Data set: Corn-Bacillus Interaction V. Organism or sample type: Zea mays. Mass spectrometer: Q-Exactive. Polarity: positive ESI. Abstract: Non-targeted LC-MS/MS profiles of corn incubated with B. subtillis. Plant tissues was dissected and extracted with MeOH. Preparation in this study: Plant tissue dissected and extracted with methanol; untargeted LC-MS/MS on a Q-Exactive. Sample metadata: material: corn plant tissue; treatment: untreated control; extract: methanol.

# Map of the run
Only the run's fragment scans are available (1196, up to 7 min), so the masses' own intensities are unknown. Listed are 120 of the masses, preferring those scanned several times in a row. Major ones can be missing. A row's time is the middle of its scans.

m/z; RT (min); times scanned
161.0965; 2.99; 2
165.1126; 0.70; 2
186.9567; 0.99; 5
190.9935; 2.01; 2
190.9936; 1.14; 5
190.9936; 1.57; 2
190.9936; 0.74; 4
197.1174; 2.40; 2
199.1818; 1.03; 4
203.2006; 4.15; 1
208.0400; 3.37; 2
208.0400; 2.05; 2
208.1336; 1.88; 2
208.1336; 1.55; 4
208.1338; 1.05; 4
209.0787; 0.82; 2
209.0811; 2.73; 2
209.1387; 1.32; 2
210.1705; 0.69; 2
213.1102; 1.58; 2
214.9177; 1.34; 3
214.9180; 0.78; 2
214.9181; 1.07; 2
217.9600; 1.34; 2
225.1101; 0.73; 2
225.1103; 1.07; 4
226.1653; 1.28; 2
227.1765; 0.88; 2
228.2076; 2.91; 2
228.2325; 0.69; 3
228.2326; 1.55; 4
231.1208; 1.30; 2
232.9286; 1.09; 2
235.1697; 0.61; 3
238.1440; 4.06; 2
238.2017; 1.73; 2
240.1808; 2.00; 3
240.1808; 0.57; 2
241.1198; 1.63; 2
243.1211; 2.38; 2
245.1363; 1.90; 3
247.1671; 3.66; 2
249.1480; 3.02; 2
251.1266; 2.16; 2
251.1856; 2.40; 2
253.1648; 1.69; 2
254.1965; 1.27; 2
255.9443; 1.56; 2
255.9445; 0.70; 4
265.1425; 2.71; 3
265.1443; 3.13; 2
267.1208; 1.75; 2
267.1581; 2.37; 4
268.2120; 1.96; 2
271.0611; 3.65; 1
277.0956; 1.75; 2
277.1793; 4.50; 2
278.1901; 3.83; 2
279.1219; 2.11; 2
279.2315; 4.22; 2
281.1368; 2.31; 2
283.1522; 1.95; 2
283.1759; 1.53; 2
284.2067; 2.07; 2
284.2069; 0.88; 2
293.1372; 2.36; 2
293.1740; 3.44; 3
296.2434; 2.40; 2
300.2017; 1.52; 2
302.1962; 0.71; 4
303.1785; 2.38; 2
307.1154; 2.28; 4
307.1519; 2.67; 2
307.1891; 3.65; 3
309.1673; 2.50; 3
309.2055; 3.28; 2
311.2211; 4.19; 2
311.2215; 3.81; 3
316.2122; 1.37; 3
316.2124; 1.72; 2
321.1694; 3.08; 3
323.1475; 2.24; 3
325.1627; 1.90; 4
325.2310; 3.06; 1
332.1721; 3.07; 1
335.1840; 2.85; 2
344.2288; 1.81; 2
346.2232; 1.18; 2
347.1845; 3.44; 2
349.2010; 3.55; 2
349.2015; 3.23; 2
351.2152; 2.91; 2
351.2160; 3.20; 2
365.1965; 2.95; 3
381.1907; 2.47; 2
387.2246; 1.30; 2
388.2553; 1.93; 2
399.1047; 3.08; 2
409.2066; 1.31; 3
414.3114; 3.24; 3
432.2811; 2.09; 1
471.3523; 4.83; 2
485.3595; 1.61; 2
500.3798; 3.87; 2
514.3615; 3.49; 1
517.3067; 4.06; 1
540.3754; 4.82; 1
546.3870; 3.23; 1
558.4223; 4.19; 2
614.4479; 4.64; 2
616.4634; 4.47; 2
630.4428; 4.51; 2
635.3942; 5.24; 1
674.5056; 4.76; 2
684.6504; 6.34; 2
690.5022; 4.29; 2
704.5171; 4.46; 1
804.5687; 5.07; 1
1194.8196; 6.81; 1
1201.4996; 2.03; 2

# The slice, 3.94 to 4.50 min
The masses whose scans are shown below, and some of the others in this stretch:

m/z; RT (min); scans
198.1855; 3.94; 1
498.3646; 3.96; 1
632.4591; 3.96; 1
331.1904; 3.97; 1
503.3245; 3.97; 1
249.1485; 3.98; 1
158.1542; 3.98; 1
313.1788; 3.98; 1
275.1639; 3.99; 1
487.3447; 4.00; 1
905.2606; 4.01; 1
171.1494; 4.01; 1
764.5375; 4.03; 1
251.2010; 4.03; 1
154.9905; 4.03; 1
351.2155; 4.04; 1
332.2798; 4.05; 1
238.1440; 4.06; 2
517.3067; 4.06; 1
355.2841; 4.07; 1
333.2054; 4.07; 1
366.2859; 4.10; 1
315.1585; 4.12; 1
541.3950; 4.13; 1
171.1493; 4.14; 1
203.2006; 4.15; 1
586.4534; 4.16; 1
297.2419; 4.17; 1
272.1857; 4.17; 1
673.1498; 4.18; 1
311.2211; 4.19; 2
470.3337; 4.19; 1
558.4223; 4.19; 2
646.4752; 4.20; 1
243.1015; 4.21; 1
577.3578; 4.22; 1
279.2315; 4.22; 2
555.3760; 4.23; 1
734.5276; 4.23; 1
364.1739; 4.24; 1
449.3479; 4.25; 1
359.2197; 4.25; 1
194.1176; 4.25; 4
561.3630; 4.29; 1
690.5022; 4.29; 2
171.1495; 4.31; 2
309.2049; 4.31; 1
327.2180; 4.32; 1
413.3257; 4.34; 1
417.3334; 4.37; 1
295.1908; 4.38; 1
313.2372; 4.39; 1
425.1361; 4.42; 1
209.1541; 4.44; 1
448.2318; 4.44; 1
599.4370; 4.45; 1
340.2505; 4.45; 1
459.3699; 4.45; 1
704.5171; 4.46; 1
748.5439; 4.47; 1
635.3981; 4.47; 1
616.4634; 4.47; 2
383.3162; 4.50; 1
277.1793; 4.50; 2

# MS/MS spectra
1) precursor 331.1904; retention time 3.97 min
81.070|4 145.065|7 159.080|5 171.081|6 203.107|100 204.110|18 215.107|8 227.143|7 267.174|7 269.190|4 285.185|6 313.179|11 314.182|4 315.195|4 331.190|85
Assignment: Tentatively 15-Hydroxy-7-oxodehydroabietic acid, CC(C)(O)c1ccc2c(c1)C(=O)CC1C(C)(C(=O)O)CCCC21C (C20H26O4, [M+H]+).
Chance of each structure for C20H26O4 [M+H]+: 15-Hydroxy-7-oxodehydroabietic acid, CC(C)(O)c1ccc2c(c1)C(=O)CC1C(C)(C(=O)O)CCCC21C 61% | not listed 39%
Assigned peaks: 331.190: precursor | 313.179: C20H25O3+ | 285.185: C19H25O2+ | 267.174: C19H23O+ | 227.143: C16H19O+ | 215.107: C14H15O2+ | 203.107: C13H15O2+ | 171.081: C12H11O+ | 159.080: C11H11O+ | 145.065: C10H9O+

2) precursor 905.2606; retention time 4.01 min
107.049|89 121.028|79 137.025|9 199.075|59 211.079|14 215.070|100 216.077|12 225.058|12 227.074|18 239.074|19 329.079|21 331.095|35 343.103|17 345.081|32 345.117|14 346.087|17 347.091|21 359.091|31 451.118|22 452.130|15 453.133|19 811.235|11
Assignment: C56H41O12+; most likely C56H40O12 as [M+H]+. No structure assigned.
Assigned peaks: 811.235: C54H35O8+ | 453.133: C28H21O6+ | 451.118: C28H19O6+ | 359.091: C22H15O5+ | 347.091: C21H15O5+ | 345.081: C14H17O10+ | 343.103: C15H19O9+ | 331.095: C21H15O4+ | 216.077: C13H12O3+• | 215.070: C13H11O3+ | 199.075: C13H11O2+ | 121.028: C7H5O2+ | 107.049: C7H7O+

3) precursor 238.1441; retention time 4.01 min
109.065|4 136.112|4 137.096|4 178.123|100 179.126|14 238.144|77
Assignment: C13H20NO3+; most likely C13H19NO3 as [M+H]+. No structure assigned.
Assigned peaks: 238.144: precursor | 178.123: C11H16NO+ | 136.112: C9H14N+

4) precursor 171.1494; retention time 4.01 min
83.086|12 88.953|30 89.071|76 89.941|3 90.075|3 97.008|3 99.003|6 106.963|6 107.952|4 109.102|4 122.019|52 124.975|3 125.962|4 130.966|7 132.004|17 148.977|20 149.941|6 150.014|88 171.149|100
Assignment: Tentative composition C9H19N2O+. This spectrum alone may not be enough to confirm it. Some main peaks are unassigned, so the spectrum may be mixed.

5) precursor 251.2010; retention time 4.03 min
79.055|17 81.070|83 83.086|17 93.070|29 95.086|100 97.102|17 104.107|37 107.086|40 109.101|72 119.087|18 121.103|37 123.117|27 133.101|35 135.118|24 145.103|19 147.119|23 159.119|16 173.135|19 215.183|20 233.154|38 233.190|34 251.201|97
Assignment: The ion is C16H27O2+.
Assigned peaks: 251.201: precursor | 233.190: C16H25O+ | 133.101: C10H13+ | 123.117: C9H15+ | 109.101: C8H13+ | 107.086: C8H11+ | 97.102: C7H13+ | 95.086: C7H11+ | 93.070: C7H9+ | 83.086: C6H11+ | 81.070: C6H9+ | 79.055: C6H7+

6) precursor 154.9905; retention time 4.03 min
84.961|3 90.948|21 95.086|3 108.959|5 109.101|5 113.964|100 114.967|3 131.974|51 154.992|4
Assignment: Likely inorganic or metal-containing ion.

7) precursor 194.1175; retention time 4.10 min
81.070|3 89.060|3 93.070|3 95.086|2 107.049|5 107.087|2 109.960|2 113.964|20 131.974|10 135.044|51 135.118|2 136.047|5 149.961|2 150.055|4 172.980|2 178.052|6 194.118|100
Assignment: Tentative composition C11H16NO2+.
Assigned peaks: 194.118: precursor | 150.055: C8H8NO2+ | 135.044: C8H7O2+ | 107.049: C7H7O+ | 93.070: C7H9+ | 81.070: C6H9+

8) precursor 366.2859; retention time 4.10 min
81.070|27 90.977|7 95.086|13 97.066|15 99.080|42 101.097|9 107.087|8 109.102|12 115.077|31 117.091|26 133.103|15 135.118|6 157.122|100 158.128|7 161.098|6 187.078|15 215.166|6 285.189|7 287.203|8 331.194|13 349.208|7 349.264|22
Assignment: C18H40NO6+; most likely C18H36O6 as [M+NH4]+. No structure assigned.
Assigned peaks: 157.122: C9H17O2+ | 135.118: C10H15+ | 117.091: C6H13O2+ | 109.102: C8H13+ | 107.087: C8H11+ | 101.097: C6H13O+ | 99.080: C6H11O+ | 97.066: C6H9O+ | 95.086: C7H11+ | 81.070: C6H9+

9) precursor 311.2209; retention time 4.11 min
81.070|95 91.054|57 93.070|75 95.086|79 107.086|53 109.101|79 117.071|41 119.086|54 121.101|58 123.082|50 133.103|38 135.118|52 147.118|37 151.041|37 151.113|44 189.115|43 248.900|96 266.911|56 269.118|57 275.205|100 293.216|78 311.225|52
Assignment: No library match. Formula: undetermined. Low-mass fragments fit 121.101 C9H13+, 119.086 C9H11+, 109.101 C8H13+, 107.086 C8H11+, 95.086 C7H11+, 93.070 C7H9+, 91.054 C7H7+, 81.070 C6H9+. Commonly read as 91.054 (benzyl or tropylium), though other structures fit.

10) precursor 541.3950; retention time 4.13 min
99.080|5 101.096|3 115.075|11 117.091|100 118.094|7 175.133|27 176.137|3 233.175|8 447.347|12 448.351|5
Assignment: Tentatively PPG (9), CC(O)COC(C)COC(C)COC(C)COC(C)COC(C)COC(C)COC(C)COC(C)CO (C27H56O10, [M+H]+). Class: Organooxygen compounds.
Chance of each structure for C27H56O10 [M+H]+: PPG (9), CC(O)COC(C)COC(C)COC(C)COC(C)COC(C)COC(C)COC(C)COC(C)CO 67% | not listed 33%
Assigned peaks: 233.175: C12H25O4+ | 175.133: C9H19O3+ | 117.091: C6H13O2+ | 115.075: C6H11O2+ | 99.080: C6H11O+

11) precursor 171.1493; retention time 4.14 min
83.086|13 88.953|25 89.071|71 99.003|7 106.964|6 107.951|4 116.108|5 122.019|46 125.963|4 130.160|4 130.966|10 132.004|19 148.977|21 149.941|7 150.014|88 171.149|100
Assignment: Tentative composition C9H19N2O+. Possibly formed in the source. Some main peaks are unassigned, so the spectrum may be mixed.

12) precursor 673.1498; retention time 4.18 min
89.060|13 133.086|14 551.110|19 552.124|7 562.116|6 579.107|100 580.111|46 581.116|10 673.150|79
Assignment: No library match. Candidate ion formulas, none certain: C28H30N2NaO16+ 0.14. Low-mass fragments fit 89.060 C4H9O2+.

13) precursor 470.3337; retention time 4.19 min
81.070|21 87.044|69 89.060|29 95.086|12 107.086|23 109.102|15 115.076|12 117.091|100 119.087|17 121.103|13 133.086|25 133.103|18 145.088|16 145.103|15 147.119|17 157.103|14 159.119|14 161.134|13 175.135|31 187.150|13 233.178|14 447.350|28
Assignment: The ion is C22H48NO9+.
Assigned peaks: 233.178: C15H23NO+• | 175.135: C12H17N+• | 133.086: C6H13O3+ | 117.091: C6H13O2+ | 115.076: C6H11O2+ | 107.086: C8H11+ | 95.086: C7H11+ | 89.060: C4H9O2+ | 87.044: C4H7O2+ | 81.070: C6H9+

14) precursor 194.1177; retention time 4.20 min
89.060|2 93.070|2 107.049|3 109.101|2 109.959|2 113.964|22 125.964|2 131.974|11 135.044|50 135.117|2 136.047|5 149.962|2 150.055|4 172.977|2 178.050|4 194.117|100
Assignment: Tentative composition C11H16NO2+.
Assigned peaks: 194.117: precursor | 150.055: C8H8NO2+ | 135.044: C8H7O2+ | 107.049: C7H7O+

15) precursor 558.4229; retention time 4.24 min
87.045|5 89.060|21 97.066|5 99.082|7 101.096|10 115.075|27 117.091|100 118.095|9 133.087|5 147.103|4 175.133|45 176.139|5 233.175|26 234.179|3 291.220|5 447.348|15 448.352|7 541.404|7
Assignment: Elutes with scan 10, and the two masses fit one molecule, C27H56O10, as [M+H]+ there and [M+NH4]+ here. Tentatively PPG (9), CC(O)COC(C)COC(C)COC(C)COC(C)COC(C)COC(C)COC(C)COC(C)CO (C27H56O10, [M+NH4]+). Class: Organooxygen compounds.
Chance of each structure for C27H56O10 [M+NH4]+: PPG (9), CC(O)COC(C)COC(C)COC(C)COC(C)COC(C)COC(C)COC(C)COC(C)CO 65% | not listed 35%
Assigned peaks: 233.175: C12H25O4+ | 175.133: C9H19O3+ | 117.091: C6H13O2+ | 115.075: C6H11O2+ | 101.096: C6H13O+ | 97.066: C6H9O+ | 89.060: C4H9O2+ | 87.045: C4H7O2+

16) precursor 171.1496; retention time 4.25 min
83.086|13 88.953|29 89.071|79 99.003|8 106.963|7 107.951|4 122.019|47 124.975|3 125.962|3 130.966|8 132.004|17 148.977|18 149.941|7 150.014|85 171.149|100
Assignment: Tentative composition C9H19N2O+. This spectrum alone may not be enough to confirm it. Some main peaks are unassigned, so the spectrum may be mixed.

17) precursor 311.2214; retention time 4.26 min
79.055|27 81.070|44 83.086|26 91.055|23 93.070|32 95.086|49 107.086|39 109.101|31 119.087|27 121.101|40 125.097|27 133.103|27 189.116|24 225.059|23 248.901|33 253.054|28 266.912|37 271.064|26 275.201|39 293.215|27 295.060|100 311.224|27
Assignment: The ion is C18H31O4+. This scan alone may not settle the call.

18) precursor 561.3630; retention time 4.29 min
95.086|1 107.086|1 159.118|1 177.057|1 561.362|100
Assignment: C27H54NaO10+; most likely C27H54O10 as [M+Na]+. No structure assigned. Another ion of the same compound would help confirm this.
Assigned peaks: 561.362: precursor | 107.086: C8H11+ | 95.086: C7H11+

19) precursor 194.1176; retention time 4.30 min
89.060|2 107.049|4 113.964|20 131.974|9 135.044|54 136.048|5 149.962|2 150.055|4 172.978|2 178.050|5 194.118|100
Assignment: Tentative composition C11H16NO2+.
Assigned peaks: 194.118: precursor | 150.055: C8H8NO2+ | 135.044: C8H7O2+ | 107.049: C7H7O+

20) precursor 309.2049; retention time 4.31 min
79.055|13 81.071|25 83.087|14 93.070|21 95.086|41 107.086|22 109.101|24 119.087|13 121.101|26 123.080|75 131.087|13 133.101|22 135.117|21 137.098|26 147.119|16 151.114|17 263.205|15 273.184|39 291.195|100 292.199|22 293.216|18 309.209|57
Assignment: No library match. Candidate ion formulas, none certain: C18H29O4+ 0.66. Assuming C18H29O4+: assigned product ions: 291.195 C18H27O3+, 273.184 C18H25O2+, 135.117 C10H15+, 133.101 C10H13+, 123.080 C8H11O+, 121.101 C9H13+, 109.101 C8H13+, 107.086 C8H11+, 95.086 C7H11+, 93.070 C7H9+, 81.071 C6H9+, 79.055 C6H7+. Precursor loses H2O to 291.195, 2 H2O to 273.184.

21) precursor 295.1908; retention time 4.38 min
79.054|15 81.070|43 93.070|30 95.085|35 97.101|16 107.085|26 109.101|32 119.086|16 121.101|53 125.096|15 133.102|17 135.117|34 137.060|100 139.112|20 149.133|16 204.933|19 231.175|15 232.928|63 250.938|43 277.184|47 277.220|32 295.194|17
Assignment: C17H27O4+; most likely C17H26O4 as [M+H]+. No structure assigned.
Chance of each structure for C17H26O4 [M+H]+: Nordihydrocapsiate, COc1cc(COC(=O)CCCCCC(C)C)ccc1O 17% | not listed 83%
Assigned peaks: 231.175: C16H23O+ | 149.133: C11H17+ | 139.112: C9H15O+ | 137.060: C8H9O2+ | 135.117: C10H15+ | 133.102: C10H13+ | 125.096: C8H13O+ | 121.101: C9H13+ | 119.086: C9H11+ | 109.101: C8H13+ | 107.085: C8H11+ | 97.101: C7H13+ | 95.085: C7H11+ | 93.070: C7H9+ | 81.070: C6H9+ | 79.054: C6H7+

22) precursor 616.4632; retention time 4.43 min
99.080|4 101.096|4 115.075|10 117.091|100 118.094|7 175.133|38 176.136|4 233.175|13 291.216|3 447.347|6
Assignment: PPG (10), CC(O)COC(C)COC(C)COC(C)COC(C)COC(C)COC(C)COC(C)COC(C)COC(C)CO or a close isomer (C30H62O11, [M+NH4]+). Class: Organooxygen compounds.
Chance of each structure for C30H62O11 [M+NH4]+: PPG (10), CC(O)COC(C)COC(C)COC(C)COC(C)COC(C)COC(C)COC(C)COC(C)COC(C)CO 48% | CC(O)COC(C)COC(C)COC(C)COC(C)COCC(C)OCC(C)OCC(C)OCC(C)OCC(C)O 10% | not listed 42%
Assigned peaks: 233.175: C12H25O4+ | 175.133: C9H19O3+ | 117.091: C6H13O2+ | 115.075: C6H11O2+

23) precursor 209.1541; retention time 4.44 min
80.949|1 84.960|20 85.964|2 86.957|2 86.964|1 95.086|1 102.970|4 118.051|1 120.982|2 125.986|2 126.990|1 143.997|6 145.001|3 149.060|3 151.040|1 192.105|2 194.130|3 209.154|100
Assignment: Tentative composition C13H21O2+. Another ion of the same compound would help confirm this.

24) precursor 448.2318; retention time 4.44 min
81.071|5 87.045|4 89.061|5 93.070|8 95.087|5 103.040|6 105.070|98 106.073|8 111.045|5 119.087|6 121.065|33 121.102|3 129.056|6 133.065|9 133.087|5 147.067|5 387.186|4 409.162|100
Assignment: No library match. Formula: undetermined. Low-mass fragments fit 121.065 C8H9O+, 105.070 C8H9+, 93.070 C7H9+, 89.061 C4H9O2+, 81.071 C6H9+.

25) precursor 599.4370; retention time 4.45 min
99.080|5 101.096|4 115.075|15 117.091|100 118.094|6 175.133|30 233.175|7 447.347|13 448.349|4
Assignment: Comes out with scan 22, and the two masses fit one molecule, C30H62O11, as [M+NH4]+ there and [M+H]+ here. Tentatively PPG (10), CC(O)COC(C)COC(C)COC(C)COC(C)COC(C)COC(C)COC(C)COC(C)COC(C)CO (C30H62O11, [M+H]+).
Chance of each structure for C30H62O11 [M+H]+: PPG (10), CC(O)COC(C)COC(C)COC(C)COC(C)COC(C)COC(C)COC(C)COC(C)COC(C)CO 51% | CC(O)COC(C)COC(C)COC(C)COC(C)COCC(C)OCC(C)OCC(C)OCC(C)OCC(C)O 9% | not listed 40%
Assigned peaks: 233.175: C12H25O4+ | 175.133: C9H19O3+ | 117.091: C6H13O2+ | 115.075: C6H11O2+ | 101.096: C6H13O+ | 99.080: C6H11O+

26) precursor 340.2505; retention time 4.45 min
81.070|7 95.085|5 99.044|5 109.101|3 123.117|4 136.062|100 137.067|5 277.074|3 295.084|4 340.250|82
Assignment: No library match. Formula: undetermined. Low-mass fragments fit 95.085 C7H11+, 81.070 C6H9+.

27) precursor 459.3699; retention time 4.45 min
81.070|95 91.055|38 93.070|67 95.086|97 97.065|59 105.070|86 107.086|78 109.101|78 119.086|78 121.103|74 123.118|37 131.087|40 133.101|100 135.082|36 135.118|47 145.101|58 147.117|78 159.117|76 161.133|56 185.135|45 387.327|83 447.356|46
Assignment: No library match. Candidate ion formulas, none certain: C26H51O6+ 0.25. Low-mass fragments fit 161.133 C12H17+, 159.117 C12H15+, 147.117 C11H15+, 145.101 C11H13+, 133.101 C10H13+, 119.086 C9H11+, 109.101 C8H13+, 107.086 C8H11+, 105.070 C8H9+, 95.086 C7H11+, 93.070 C7H9+, 91.055 C7H7+, 81.070 C6H9+. Commonly read as 91.055 (benzyl or tropylium), though other structures fit.

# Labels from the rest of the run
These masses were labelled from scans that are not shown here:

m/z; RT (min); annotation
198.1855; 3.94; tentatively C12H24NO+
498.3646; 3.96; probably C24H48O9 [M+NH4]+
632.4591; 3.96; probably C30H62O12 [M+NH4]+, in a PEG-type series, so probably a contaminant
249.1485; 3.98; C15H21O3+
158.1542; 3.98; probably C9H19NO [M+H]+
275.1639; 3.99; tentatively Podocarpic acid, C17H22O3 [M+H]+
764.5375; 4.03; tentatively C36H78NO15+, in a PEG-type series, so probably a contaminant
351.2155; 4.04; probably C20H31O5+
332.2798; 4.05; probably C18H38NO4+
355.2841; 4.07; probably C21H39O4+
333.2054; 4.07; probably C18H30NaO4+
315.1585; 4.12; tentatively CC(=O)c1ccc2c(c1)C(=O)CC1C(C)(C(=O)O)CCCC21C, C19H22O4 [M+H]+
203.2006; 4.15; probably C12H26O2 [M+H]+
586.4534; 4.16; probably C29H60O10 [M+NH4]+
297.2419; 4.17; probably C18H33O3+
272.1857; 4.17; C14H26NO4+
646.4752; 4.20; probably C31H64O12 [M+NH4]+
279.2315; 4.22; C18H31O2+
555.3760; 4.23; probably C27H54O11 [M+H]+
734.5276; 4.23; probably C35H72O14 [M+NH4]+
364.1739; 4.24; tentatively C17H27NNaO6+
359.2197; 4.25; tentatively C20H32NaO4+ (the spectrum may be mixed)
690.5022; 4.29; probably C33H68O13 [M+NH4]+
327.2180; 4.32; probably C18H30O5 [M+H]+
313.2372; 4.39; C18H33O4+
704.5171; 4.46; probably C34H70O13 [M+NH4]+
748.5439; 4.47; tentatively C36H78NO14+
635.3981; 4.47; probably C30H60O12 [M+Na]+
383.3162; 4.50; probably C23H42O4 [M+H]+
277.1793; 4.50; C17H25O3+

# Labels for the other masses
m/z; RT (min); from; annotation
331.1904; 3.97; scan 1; tentatively 15-Hydroxy-7-oxodehydroabietic acid, C20H26O4 [M+H]+
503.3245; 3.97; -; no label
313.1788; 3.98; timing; probably [M+H-H2O]+ of the molecule that gives 331.1904 (tentatively 15-Hydroxy-7-oxodehydroabietic acid)
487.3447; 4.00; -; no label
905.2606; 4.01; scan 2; probably C56H40O12 [M+H]+
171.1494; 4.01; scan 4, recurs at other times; tentatively C9H19N2O+ (the spectrum may be mixed) (perhaps background, or a peak's tail)
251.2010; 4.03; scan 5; C16H27O2+
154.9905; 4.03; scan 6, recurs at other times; probably an inorganic or metal-containing ion (perhaps background, or a peak's tail)
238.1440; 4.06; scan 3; probably C13H19NO3 [M+H]+
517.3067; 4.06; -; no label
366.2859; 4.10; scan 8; probably C18H36O6 [M+NH4]+
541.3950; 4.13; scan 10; tentatively PPG (9), C27H56O10 [M+H]+, usually a lab contaminant
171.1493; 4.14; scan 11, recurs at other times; tentatively C9H19N2O+ (the spectrum may be mixed) (perhaps background, or a peak's tail)
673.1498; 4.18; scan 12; no label
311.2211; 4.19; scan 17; probably C18H31O4+
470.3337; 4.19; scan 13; C22H48NO9+
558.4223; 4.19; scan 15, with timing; probably [M+NH4]+ of the molecule that gives 541.3950 (tentatively PPG (9)), usually a lab contaminant
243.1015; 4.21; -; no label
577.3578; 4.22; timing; probably [M+Na]+ of the molecule that gives 555.3760 (C27H54O11)
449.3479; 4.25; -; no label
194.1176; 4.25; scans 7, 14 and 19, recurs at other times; tentatively C11H16NO2+ (perhaps background, or a peak's tail)
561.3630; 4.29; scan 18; probably C27H54O10 [M+Na]+
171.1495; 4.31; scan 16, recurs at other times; tentatively C9H19N2O+ (the spectrum may be mixed) (perhaps background, or a peak's tail)
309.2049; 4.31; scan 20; no label
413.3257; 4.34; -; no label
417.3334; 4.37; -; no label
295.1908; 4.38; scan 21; probably C17H26O4 [M+H]+
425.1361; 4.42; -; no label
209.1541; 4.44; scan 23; tentatively C13H21O2+
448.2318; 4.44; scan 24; no label
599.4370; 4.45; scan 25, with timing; probably [M+H]+ of the molecule that gives 616.4634 (PPG (10) or an isomer), usually a lab contaminant
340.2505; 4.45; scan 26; no label
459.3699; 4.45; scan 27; no label
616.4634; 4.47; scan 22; PPG (10) or an isomer, C30H62O11 [M+NH4]+, usually a lab contaminant

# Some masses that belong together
- At 3.97 min, 2 masses probably come from one molecule, tentatively 15-Hydroxy-7-oxodehydroabietic acid (C20H26O4): 331.1904 [M+H]+ and 313.1788 [M+H-H2O]+.
- At 4.13 min, 2 masses probably come from one molecule, tentatively PPG (9) (C27H56O10), usually a lab contaminant: 541.3950 [M+H]+ and 558.4223 [M+NH4]+.
- At 4.23 min, 2 masses probably come from one molecule, C27H54O11: 555.3760 [M+H]+ and 577.3578 [M+Na]+.
- At 4.47 min, 2 masses probably come from one molecule, PPG (10) or an isomer (C30H62O11), usually a lab contaminant: 616.4634 [M+NH4]+ and 599.4370 [M+H]+.